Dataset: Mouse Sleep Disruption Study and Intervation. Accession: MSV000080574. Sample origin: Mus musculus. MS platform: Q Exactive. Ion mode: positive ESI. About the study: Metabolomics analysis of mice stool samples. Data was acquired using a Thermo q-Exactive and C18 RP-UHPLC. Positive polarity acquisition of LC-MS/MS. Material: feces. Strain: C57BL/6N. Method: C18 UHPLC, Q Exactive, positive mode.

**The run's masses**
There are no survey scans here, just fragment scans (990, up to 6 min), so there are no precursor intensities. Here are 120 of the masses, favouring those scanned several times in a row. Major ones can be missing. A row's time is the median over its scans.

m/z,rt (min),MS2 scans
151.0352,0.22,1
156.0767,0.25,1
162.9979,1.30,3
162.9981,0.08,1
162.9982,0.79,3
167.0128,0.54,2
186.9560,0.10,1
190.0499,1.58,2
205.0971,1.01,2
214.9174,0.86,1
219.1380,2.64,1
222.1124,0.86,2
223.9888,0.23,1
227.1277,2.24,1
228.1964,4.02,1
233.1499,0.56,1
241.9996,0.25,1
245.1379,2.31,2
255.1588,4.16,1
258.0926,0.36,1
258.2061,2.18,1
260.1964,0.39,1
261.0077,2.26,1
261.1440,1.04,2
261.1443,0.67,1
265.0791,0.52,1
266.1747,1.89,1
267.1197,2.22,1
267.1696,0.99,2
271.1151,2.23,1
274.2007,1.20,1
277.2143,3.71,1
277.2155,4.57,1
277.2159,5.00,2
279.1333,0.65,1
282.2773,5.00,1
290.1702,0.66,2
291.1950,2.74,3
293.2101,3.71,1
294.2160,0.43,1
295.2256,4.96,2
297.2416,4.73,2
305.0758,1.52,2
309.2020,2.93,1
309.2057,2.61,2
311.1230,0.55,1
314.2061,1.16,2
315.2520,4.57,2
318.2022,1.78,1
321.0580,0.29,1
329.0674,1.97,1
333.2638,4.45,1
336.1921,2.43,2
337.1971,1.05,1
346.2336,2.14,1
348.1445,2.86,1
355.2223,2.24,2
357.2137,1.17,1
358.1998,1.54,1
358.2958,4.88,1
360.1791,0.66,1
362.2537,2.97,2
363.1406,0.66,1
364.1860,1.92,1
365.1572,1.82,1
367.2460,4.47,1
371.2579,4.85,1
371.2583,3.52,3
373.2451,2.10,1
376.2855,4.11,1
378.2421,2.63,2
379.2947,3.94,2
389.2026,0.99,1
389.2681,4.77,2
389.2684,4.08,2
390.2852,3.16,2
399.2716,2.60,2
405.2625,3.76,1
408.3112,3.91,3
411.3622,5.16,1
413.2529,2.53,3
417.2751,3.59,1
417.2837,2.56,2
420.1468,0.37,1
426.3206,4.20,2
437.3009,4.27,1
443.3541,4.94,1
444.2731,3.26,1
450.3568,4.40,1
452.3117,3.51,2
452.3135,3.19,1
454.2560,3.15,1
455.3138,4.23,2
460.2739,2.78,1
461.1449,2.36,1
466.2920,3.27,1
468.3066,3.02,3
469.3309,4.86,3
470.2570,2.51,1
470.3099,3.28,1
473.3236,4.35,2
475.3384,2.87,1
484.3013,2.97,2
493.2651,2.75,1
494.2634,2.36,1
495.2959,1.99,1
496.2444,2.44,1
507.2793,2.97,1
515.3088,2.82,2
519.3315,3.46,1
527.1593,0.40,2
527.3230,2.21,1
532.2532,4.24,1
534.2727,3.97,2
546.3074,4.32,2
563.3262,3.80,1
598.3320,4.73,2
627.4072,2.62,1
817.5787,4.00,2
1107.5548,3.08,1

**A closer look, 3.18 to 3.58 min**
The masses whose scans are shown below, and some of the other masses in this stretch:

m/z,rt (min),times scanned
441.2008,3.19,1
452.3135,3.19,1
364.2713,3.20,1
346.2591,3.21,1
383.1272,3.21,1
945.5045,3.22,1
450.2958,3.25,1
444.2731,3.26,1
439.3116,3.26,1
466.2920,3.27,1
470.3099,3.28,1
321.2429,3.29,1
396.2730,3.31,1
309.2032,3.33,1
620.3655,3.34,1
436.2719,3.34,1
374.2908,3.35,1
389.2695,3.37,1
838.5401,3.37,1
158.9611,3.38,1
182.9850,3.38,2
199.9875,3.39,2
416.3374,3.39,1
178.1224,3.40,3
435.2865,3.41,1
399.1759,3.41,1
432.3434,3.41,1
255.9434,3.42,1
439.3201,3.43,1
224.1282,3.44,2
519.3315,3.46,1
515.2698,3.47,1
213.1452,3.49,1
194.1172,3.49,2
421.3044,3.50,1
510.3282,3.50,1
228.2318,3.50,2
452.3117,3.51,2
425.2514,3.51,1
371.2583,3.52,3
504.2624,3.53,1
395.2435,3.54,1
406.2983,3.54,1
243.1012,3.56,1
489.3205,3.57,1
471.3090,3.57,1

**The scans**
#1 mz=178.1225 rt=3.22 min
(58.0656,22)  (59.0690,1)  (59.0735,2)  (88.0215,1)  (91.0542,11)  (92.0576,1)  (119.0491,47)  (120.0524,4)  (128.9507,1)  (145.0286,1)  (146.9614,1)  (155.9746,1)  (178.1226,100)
The ion is C11H16NO+. Class: Benzene and substituted derivatives.
Possible structures for C11H16NO [M]+ (probability):
  (3-formylphenyl)methyl-trimethylazanium, C[N+](C)(C)Cc1cccc(C=O)c1 (0.34)
  (2-formylphenyl)methyl-trimethylazanium, C[N+](C)(C)Cc1ccccc1C=O (0.27)
  trimethyl(phenacyl)azanium, C[N+](C)(C)CC(=O)c1ccccc1 (0.16)
  (4-formylphenyl)methyl-trimethylazanium, C[N+](C)(C)Cc1ccc(C=O)cc1 (0.04)
  something else (0.19)
Annotated peaks:
  58.0656 C3H8N+
  91.0542 C7H7+
  119.0491 C8H7O+
  178.1226 precursor

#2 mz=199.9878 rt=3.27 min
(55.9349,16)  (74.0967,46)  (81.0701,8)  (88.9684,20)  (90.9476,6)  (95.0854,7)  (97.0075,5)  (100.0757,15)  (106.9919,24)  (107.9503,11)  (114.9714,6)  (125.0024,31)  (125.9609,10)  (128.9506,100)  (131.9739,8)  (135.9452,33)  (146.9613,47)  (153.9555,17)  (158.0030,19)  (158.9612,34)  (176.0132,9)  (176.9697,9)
Likely inorganic or metal-containing ion.

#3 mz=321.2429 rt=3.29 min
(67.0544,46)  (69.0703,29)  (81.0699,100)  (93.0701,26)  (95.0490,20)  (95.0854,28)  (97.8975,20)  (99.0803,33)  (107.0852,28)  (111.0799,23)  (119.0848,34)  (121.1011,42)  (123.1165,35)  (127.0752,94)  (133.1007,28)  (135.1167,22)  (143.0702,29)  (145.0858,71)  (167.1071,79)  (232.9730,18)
Likely formula C20H32O3 ([M+H]+, ion C20H33O3+).
Annotated peaks:
  67.0544 C5H7+
  69.0703 C5H9+
  81.0699 C6H9+
  93.0701 C7H9+
  95.0490 C6H7O+
  95.0854 C7H11+
  99.0803 C6H11O+
  107.0852 C8H11+
  111.0799 C7H11O+
  119.0848 C9H11+
  121.1011 C9H13+
  123.1165 C9H15+
  127.0752 C7H11O2+
  133.1007 C10H13+
  135.1167 C10H15+
  143.0702 C7H11O3+
  145.0858 C7H13O3+
  167.1071 C10H15O2+

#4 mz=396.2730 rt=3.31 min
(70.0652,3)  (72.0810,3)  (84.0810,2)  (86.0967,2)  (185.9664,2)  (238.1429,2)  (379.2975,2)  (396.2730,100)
Best ion formula, uncertain: C20H39NNaO5+. Another ion of the same compound would help confirm this.
Annotated peaks:
  70.0652 C4H8N+
  72.0810 C4H10N+
  84.0810 C5H10N+
  86.0967 C5H12N+
  238.1429 C11H21NNaO3+
  396.2730 precursor

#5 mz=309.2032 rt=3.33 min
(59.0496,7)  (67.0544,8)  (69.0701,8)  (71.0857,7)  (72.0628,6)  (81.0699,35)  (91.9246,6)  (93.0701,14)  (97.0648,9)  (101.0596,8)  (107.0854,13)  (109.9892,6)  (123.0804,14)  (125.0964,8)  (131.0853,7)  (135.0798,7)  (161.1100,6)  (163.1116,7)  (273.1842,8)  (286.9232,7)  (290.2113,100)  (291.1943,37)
Neutral losses: H2O to 291.1943. Fragments with one fitting formula: 125.0964 C8H13O+, 107.0854 C8H11+, 93.0701 C7H9+, 81.0699 C6H9+, 71.0857 C5H11+, 69.0701 C5H9+, 67.0544 C5H7+, 59.0496 C3H7O+. Formula: undetermined. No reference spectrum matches.

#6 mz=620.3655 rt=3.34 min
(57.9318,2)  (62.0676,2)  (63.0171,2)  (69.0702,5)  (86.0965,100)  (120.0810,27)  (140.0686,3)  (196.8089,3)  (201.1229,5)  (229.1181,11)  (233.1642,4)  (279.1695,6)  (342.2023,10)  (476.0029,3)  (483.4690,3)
Likely formula C31H49N5O8 ([M+H]+, ion C31H50N5O8+).
Annotated peaks:
  69.0702 C5H9+
  86.0965 C5H12N+
  120.0810 C8H10N+
  201.1229 C9H17N2O3+
  229.1181 C10H17N2O4+
  279.1695 C15H23N2O3+
  342.2023 C16H28N3O5+

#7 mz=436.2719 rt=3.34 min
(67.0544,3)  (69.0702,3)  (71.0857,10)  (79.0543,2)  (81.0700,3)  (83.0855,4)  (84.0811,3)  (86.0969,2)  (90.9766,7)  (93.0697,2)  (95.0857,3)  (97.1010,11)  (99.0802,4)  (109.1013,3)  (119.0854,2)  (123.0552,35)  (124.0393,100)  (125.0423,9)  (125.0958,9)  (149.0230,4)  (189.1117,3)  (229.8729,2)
Fragments with one fitting formula: 97.1010 C7H13+, 71.0857 C5H11+. Ranked ion formulas (unconfirmed): C23H39N3O3P+, score 0.17. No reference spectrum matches.

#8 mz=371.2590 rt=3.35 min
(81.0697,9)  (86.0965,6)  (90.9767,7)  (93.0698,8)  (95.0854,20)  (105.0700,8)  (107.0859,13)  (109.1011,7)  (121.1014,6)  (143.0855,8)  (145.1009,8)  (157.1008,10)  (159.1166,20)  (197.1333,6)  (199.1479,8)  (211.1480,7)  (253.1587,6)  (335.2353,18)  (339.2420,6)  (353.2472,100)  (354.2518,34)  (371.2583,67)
The ion is C24H35O3+.
Annotated peaks:
  81.0697 C6H9+
  93.0698 C7H9+
  95.0854 C7H11+
  105.0700 C8H9+
  107.0859 C8H11+
  109.1011 C8H13+
  121.1014 C9H13+
  143.0855 C11H11+
  145.1009 C11H13+
  157.1008 C12H13+
  159.1166 C12H15+
  197.1333 C15H17+
  199.1479 C15H19+
  211.1480 C16H19+
  253.1587 C18H21O+
  335.2353 C24H31O+
  353.2472 C24H33O2+
  371.2583 precursor

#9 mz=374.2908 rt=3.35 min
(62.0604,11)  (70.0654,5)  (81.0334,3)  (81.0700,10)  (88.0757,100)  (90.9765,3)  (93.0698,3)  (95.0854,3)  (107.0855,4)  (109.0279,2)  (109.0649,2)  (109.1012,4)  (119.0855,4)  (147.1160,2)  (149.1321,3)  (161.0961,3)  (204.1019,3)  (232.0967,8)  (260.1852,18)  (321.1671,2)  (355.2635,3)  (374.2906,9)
Likely formula C20H39NO5 ([M+H]+, ion C20H40NO5+). This scan alone may not settle the call.
Annotated peaks:
  62.0604 C2H8NO+
  70.0654 C4H8N+
  81.0700 C6H9+
  88.0757 C4H10NO+
  107.0855 C8H11+
  109.1012 C8H13+
  119.0855 C9H11+
  260.1852 C13H26NO4+
  374.2906 precursor

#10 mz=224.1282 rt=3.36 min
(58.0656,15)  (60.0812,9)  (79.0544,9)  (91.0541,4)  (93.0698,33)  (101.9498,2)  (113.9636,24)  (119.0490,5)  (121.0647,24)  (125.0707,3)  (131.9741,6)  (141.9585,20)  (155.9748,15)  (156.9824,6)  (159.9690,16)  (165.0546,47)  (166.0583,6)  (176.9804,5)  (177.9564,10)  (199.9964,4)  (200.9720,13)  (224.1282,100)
The ion is C12H18NO3+.
Annotated peaks:
  58.0656 C3H8N+
  60.0812 C3H10N+
  79.0544 C6H7+
  91.0541 C7H7+
  93.0698 C7H9+
  119.0490 C8H7O+
  121.0647 C8H9O+
  165.0546 C9H9O3+
  224.1282 precursor

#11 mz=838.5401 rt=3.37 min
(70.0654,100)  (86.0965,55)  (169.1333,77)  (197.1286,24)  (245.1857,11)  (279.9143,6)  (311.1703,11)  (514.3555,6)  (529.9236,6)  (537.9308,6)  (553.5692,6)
Fragments with one fitting formula: 86.0965 C5H12N+, 70.0654 C4H8N+. Often a marker: 86.0965 (leucine or isoleucine immonium), 70.0654 (proline immonium); isomers are possible. Formula: undetermined. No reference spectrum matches.

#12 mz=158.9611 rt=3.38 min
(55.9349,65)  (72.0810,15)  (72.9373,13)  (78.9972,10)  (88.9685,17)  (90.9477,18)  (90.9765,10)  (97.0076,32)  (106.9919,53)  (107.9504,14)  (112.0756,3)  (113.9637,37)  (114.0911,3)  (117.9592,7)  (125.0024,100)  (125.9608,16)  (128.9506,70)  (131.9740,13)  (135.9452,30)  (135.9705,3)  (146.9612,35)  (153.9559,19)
Likely inorganic or metal-containing ion.

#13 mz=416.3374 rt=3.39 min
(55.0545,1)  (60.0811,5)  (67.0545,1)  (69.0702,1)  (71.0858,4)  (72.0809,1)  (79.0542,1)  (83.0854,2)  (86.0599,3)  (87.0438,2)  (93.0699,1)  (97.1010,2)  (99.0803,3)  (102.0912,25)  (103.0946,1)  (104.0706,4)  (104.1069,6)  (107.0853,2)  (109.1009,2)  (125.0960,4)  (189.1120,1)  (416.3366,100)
Best ion formula, uncertain: C23H46NO5+.
Annotated peaks:
  60.0811 C3H10N+
  67.0545 C5H7+
  71.0858 C5H11+
  83.0854 C6H11+
  86.0599 C4H8NO+
  87.0438 C4H7O2+
  93.0699 C7H9+
  97.1010 C7H13+
  99.0803 C6H11O+
  102.0912 C5H12NO+
  104.0706 C4H10NO2+
  104.1069 C5H14NO+
  107.0853 C8H11+
  109.1009 C8H13+
  125.0960 C8H13O+
  416.3366 precursor

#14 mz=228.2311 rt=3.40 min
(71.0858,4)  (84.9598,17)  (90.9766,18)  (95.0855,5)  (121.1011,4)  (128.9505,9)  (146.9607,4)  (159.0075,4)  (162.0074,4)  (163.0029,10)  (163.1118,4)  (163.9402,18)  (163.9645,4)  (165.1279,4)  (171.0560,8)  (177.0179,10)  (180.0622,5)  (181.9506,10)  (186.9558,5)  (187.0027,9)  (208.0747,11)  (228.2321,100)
Best ion formula, uncertain: C14H30NO+. The call may need more than this one scan.

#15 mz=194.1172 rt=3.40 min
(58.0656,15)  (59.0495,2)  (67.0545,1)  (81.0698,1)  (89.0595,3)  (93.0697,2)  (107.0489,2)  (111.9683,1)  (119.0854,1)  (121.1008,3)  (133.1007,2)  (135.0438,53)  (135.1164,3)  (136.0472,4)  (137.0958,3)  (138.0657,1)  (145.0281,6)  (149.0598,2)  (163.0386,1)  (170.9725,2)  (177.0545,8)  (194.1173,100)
The ion is C11H16NO2+.
Possible structures for C11H16NO2 [M]+ (probability):
  (4-carboxyphenyl)methyl-trimethylazanium, C[N+](C)(C)Cc1ccc(C(=O)O)cc1 (0.15)
  something else (0.85)
Annotated peaks:
  58.0656 C3H8N+
  121.1008 C9H13+
  135.0438 C8H7O2+
  135.1164 C10H15+
  137.0958 C9H13O+
  149.0598 C9H9O2+
  194.1173 precursor

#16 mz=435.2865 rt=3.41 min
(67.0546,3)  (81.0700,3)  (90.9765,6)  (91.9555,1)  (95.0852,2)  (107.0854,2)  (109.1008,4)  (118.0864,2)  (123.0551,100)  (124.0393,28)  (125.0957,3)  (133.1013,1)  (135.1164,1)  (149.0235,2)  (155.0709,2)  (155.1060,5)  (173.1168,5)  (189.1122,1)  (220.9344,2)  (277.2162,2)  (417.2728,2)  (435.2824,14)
Best ion formula, uncertain: C24H39N2O5+. This scan alone may not settle the call.
Annotated peaks:
  109.1008 C8H13+
  123.0551 C6H7N2O+
  124.0393 C6H6NO2+
  155.1060 C9H15O2+
  173.1168 C9H17O3+
  435.2824 precursor

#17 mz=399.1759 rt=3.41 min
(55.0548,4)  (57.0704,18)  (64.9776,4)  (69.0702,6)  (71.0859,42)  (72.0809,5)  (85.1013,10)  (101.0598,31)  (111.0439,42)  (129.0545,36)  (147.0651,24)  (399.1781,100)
Fragments with one fitting formula: 85.1013 C6H13+, 72.0809 C4H10N+, 71.0859 C5H11+, 69.0702 C5H9+, 57.0704 C4H9+, 55.0548 C4H7+. Ranked ion formulas (unconfirmed): C18H27N2O8+, score 0.38. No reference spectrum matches.

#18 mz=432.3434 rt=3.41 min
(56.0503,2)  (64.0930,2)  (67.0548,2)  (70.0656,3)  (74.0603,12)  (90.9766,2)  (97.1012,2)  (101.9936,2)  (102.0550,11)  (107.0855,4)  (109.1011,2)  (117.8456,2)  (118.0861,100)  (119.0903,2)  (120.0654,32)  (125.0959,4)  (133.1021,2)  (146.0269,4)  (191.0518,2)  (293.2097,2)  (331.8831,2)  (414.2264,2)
Fragments with one fitting formula: 120.0654 C4H10NO3+, 118.0861 C5H12NO2+, 102.0550 C4H8NO2+, 74.0603 C3H8NO+. Ranked ion formulas (unconfirmed): C22H46N3O5+, score 0.39. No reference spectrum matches.

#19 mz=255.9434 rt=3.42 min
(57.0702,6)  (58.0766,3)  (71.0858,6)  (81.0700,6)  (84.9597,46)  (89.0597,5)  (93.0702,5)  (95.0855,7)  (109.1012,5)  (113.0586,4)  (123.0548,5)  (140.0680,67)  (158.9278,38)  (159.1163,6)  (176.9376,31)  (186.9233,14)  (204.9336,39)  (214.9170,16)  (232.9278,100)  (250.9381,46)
Likely inorganic or metal-containing ion.

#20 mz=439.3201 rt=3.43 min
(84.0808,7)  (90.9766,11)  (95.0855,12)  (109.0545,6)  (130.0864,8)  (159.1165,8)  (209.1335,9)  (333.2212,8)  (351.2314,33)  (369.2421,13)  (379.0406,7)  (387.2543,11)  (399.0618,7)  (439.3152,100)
Fragments with one fitting formula: 159.1165 C12H15+, 95.0855 C7H11+, 84.0808 C5H10N+. Often a marker: 84.0808 (lysine or pipecolate immonium); isomers are possible. Formula: undetermined. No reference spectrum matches.

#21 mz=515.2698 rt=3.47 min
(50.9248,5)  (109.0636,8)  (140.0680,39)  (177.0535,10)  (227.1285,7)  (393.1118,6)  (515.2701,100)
Best ion formula, uncertain: C26H38F3N2O5+. This scan alone may not settle the call.
Possible structures for C26H37F3N2O5 [M+H]+ (probability):
  COC(=O)C(CC(C)C(F)(F)F)NC(=O)C1CCC2C3CCC4NC(=O)CC(=O)C4(C)C3CCC12C (0.25)
  something else (0.75)
Annotated peaks:
  140.0680 C5H9F3N+
  177.0535 C10H9O3+
  515.2701 precursor

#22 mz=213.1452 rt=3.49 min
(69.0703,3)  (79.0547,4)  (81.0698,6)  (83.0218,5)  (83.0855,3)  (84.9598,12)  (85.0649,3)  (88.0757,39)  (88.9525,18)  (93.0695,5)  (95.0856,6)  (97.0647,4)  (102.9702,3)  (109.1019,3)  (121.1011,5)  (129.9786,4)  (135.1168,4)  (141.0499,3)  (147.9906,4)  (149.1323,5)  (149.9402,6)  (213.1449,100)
Best ion formula, uncertain: C10H22NaO3+. This scan alone may not settle the call.

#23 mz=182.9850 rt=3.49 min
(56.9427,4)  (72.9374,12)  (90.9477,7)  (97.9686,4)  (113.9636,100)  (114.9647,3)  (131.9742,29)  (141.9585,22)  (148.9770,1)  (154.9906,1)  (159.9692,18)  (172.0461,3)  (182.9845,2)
Likely inorganic or metal-containing ion.

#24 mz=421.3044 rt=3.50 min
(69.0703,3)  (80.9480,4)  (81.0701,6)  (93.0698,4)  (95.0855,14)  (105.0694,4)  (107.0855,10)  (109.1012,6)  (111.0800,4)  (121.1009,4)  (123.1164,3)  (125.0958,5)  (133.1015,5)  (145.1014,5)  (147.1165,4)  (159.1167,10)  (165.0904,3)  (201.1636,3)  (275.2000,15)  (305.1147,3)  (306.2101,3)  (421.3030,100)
Best ion formula, uncertain: C24H41N2O4+. This scan alone may not settle the call.
Annotated peaks:
  69.0703 C5H9+
  81.0701 C6H9+
  93.0698 C7H9+
  95.0855 C7H11+
  105.0694 C8H9+
  107.0855 C8H11+
  109.1012 C8H13+
  111.0800 C7H11O+
  121.1009 C9H13+
  123.1164 C9H15+
  125.0958 C8H13O+
  133.1015 C10H13+
  145.1014 C11H13+
  147.1165 C11H15+
  159.1167 C12H15+
  165.0904 C10H13O2+
  201.1636 C15H21+
  275.2000 C18H27O2+
  306.2101 C21H26N2+•
  421.3030 precursor

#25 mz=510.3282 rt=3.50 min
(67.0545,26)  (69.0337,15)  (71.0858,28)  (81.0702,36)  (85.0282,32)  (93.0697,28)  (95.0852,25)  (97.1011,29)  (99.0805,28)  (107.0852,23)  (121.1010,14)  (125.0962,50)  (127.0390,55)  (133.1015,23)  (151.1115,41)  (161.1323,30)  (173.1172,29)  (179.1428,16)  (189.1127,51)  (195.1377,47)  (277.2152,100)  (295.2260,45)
Likely formula C24H44O10 ([M+NH4]+, ion C24H48NO10+).
Annotated peaks:
  67.0545 C5H7+
  69.0337 C4H5O+
  71.0858 C5H11+
  81.0702 C6H9+
  85.0282 C4H5O2+
  93.0697 C7H9+
  95.0852 C7H11+
  97.1011 C7H13+
  99.0805 C6H11O+
  107.0852 C8H11+
  121.1010 C9H13+
  125.0962 C8H13O+
  127.0390 C6H7O3+
  133.1015 C10H13+
  151.1115 C10H15O+
  161.1323 C12H17+
  173.1172 C9H17O3+
  179.1428 C12H19O+
  189.1127 C9H17O4+
  195.1377 C12H19O2+
  277.2152 C18H29O2+

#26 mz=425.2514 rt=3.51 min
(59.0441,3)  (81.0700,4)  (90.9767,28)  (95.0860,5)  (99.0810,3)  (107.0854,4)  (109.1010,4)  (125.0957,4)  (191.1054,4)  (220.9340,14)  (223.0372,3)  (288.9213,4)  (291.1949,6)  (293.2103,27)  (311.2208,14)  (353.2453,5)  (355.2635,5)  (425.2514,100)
Best ion formula, uncertain: C21H38NaO7+. Another ion of the same compound would help confirm this.
Annotated peaks:
  81.0700 C6H9+
  95.0860 C7H11+
  99.0810 C6H11O+
  107.0854 C8H11+
  109.1010 C8H13+
  125.0957 C8H13O+
  425.2514 precursor

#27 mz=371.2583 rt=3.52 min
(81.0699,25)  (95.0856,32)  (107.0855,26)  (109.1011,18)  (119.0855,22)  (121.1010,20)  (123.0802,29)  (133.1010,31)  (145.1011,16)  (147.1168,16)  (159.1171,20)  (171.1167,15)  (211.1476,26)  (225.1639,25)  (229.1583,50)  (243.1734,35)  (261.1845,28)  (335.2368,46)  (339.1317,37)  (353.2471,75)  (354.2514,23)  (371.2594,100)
The ion is C24H35O3+. Class: Steroids and steroid derivatives. May be an in-source fragment.
Annotated peaks:
  81.0699 C6H9+
  95.0856 C7H11+
  107.0855 C8H11+
  109.1011 C8H13+
  119.0855 C9H11+
  121.1010 C9H13+
  123.0802 C8H11O+
  133.1010 C10H13+
  145.1011 C11H13+
  147.1168 C11H15+
  159.1171 C12H15+
  171.1167 C13H15+
  211.1476 C16H19+
  225.1639 C17H21+
  229.1583 C16H21O+
  243.1734 C17H23O+
  261.1845 C17H25O2+
  335.2368 C24H31O+
  353.2471 C24H33O2+
  371.2594 precursor

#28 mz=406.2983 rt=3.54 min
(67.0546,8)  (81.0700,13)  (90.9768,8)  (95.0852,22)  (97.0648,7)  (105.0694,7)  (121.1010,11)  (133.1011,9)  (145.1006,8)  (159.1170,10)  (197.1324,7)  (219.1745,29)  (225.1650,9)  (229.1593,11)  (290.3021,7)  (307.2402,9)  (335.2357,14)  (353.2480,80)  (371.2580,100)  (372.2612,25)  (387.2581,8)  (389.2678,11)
Tentatively 3,12-Diketocholanic acid, CC(CCC(=O)O)C1CCC2C3CCC4CC(=O)CCC4(C)C3CC(=O)C12C or a related isomer (C24H36O4, [M+NH4]+). Class: Steroids and steroid derivatives.
Possible structures for C24H36O4 [M+NH4]+ (probability):
  3,12-Diketocholanic acid, CC(CCC(=O)O)C1CCC2C3CCC4CC(=O)CCC4(C)C3CC(=O)C12C (0.44)
  3,6-Diketocholanic acid, CC(CCC(=O)O)C1CCC2C3CC(=O)C4CC(=O)CCC4(C)C3CCC12C (0.06)
  something else (0.50)
Annotated peaks:
  67.0546 C5H7+
  81.0700 C6H9+
  95.0852 C7H11+
  97.0648 C6H9O+
  105.0694 C8H9+
  121.1010 C9H13+
  133.1011 C10H13+
  145.1006 C11H13+
  159.1170 C12H15+
  197.1324 C15H17+
  219.1745 C15H23O+
  229.1593 C16H21O+
  307.2402 C23H31+
  335.2357 C24H31O+
  353.2480 C24H33O2+
  371.2580 C24H35O3+
  389.2678 C24H37O4+

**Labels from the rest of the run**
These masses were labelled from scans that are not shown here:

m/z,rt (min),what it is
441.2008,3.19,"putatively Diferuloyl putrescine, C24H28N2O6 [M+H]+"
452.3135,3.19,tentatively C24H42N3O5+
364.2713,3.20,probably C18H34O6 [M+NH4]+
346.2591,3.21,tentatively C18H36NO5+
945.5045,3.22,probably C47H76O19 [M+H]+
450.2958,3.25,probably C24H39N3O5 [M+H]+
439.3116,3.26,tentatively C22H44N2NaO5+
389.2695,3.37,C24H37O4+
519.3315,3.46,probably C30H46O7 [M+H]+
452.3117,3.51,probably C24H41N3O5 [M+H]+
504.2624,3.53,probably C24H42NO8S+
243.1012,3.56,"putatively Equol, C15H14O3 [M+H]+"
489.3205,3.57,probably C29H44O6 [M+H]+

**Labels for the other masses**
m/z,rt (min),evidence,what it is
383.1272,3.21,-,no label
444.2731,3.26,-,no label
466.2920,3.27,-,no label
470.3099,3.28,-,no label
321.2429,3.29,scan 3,probably C20H32O3 [M+H]+
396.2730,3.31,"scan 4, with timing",probably [M+Na]+ of the molecule that gives 374.2908 (C20H39NO5)
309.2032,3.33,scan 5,no label
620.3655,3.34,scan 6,probably C31H49N5O8 [M+H]+
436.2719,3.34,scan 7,no label
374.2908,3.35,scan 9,probably C20H39NO5 [M+H]+
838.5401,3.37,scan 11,no label
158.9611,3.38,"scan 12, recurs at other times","probably an inorganic or metal-containing ion (perhaps background, or a peak's tail)"
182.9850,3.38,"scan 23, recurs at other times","probably an inorganic or metal-containing ion (perhaps background, or a peak's tail)"
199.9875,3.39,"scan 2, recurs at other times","probably an inorganic or metal-containing ion (perhaps background, or a peak's tail)"
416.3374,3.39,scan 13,tentatively C23H46NO5+
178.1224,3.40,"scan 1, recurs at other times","C11H16NO+ (perhaps background, or a peak's tail)"
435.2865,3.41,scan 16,tentatively C24H39N2O5+
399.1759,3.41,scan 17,no label
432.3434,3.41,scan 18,no label
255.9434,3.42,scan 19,probably an inorganic or metal-containing ion
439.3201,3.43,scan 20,no label
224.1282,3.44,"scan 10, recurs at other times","C12H18NO3+ (perhaps background, or a peak's tail)"
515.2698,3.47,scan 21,tentatively C26H38F3N2O5+
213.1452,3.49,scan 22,tentatively C10H22NaO3+
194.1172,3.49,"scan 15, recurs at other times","C11H16NO2+ (perhaps background, or a peak's tail)"
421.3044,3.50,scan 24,tentatively C24H41N2O4+
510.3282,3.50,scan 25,probably C24H44O10 [M+NH4]+
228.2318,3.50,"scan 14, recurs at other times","tentatively C14H30NO+ (perhaps background, or a peak's tail)"
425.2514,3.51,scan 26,tentatively C21H38NaO7+
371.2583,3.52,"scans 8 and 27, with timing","probably [M+H-H2O]+ of the molecule that gives 406.2983 (tentatively 3,12-Diketocholanic acid or an isomer)"
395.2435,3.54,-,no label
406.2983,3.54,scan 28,"tentatively 3,12-Diketocholanic acid or an isomer, C24H36O4 [M+NH4]+"
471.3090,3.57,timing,probably [M+H-H2O]+ of the molecule that gives 489.3205 (C29H44O6)

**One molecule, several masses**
- At 3.35 min, 2 masses probably come from one molecule, C20H39NO5: 374.2908 [M+H]+ and 396.2730 [M+Na]+.
- At 3.54 min, 2 masses probably come from one molecule, tentatively 3,12-Diketocholanic acid or an isomer (C24H36O4): 406.2983 [M+NH4]+ and 371.2583 [M+H-H2O]+.
- At 3.57 min, 2 masses probably come from one molecule, C29H44O6: 489.3205 [M+H]+ and 471.3090 [M+H-H2O]+.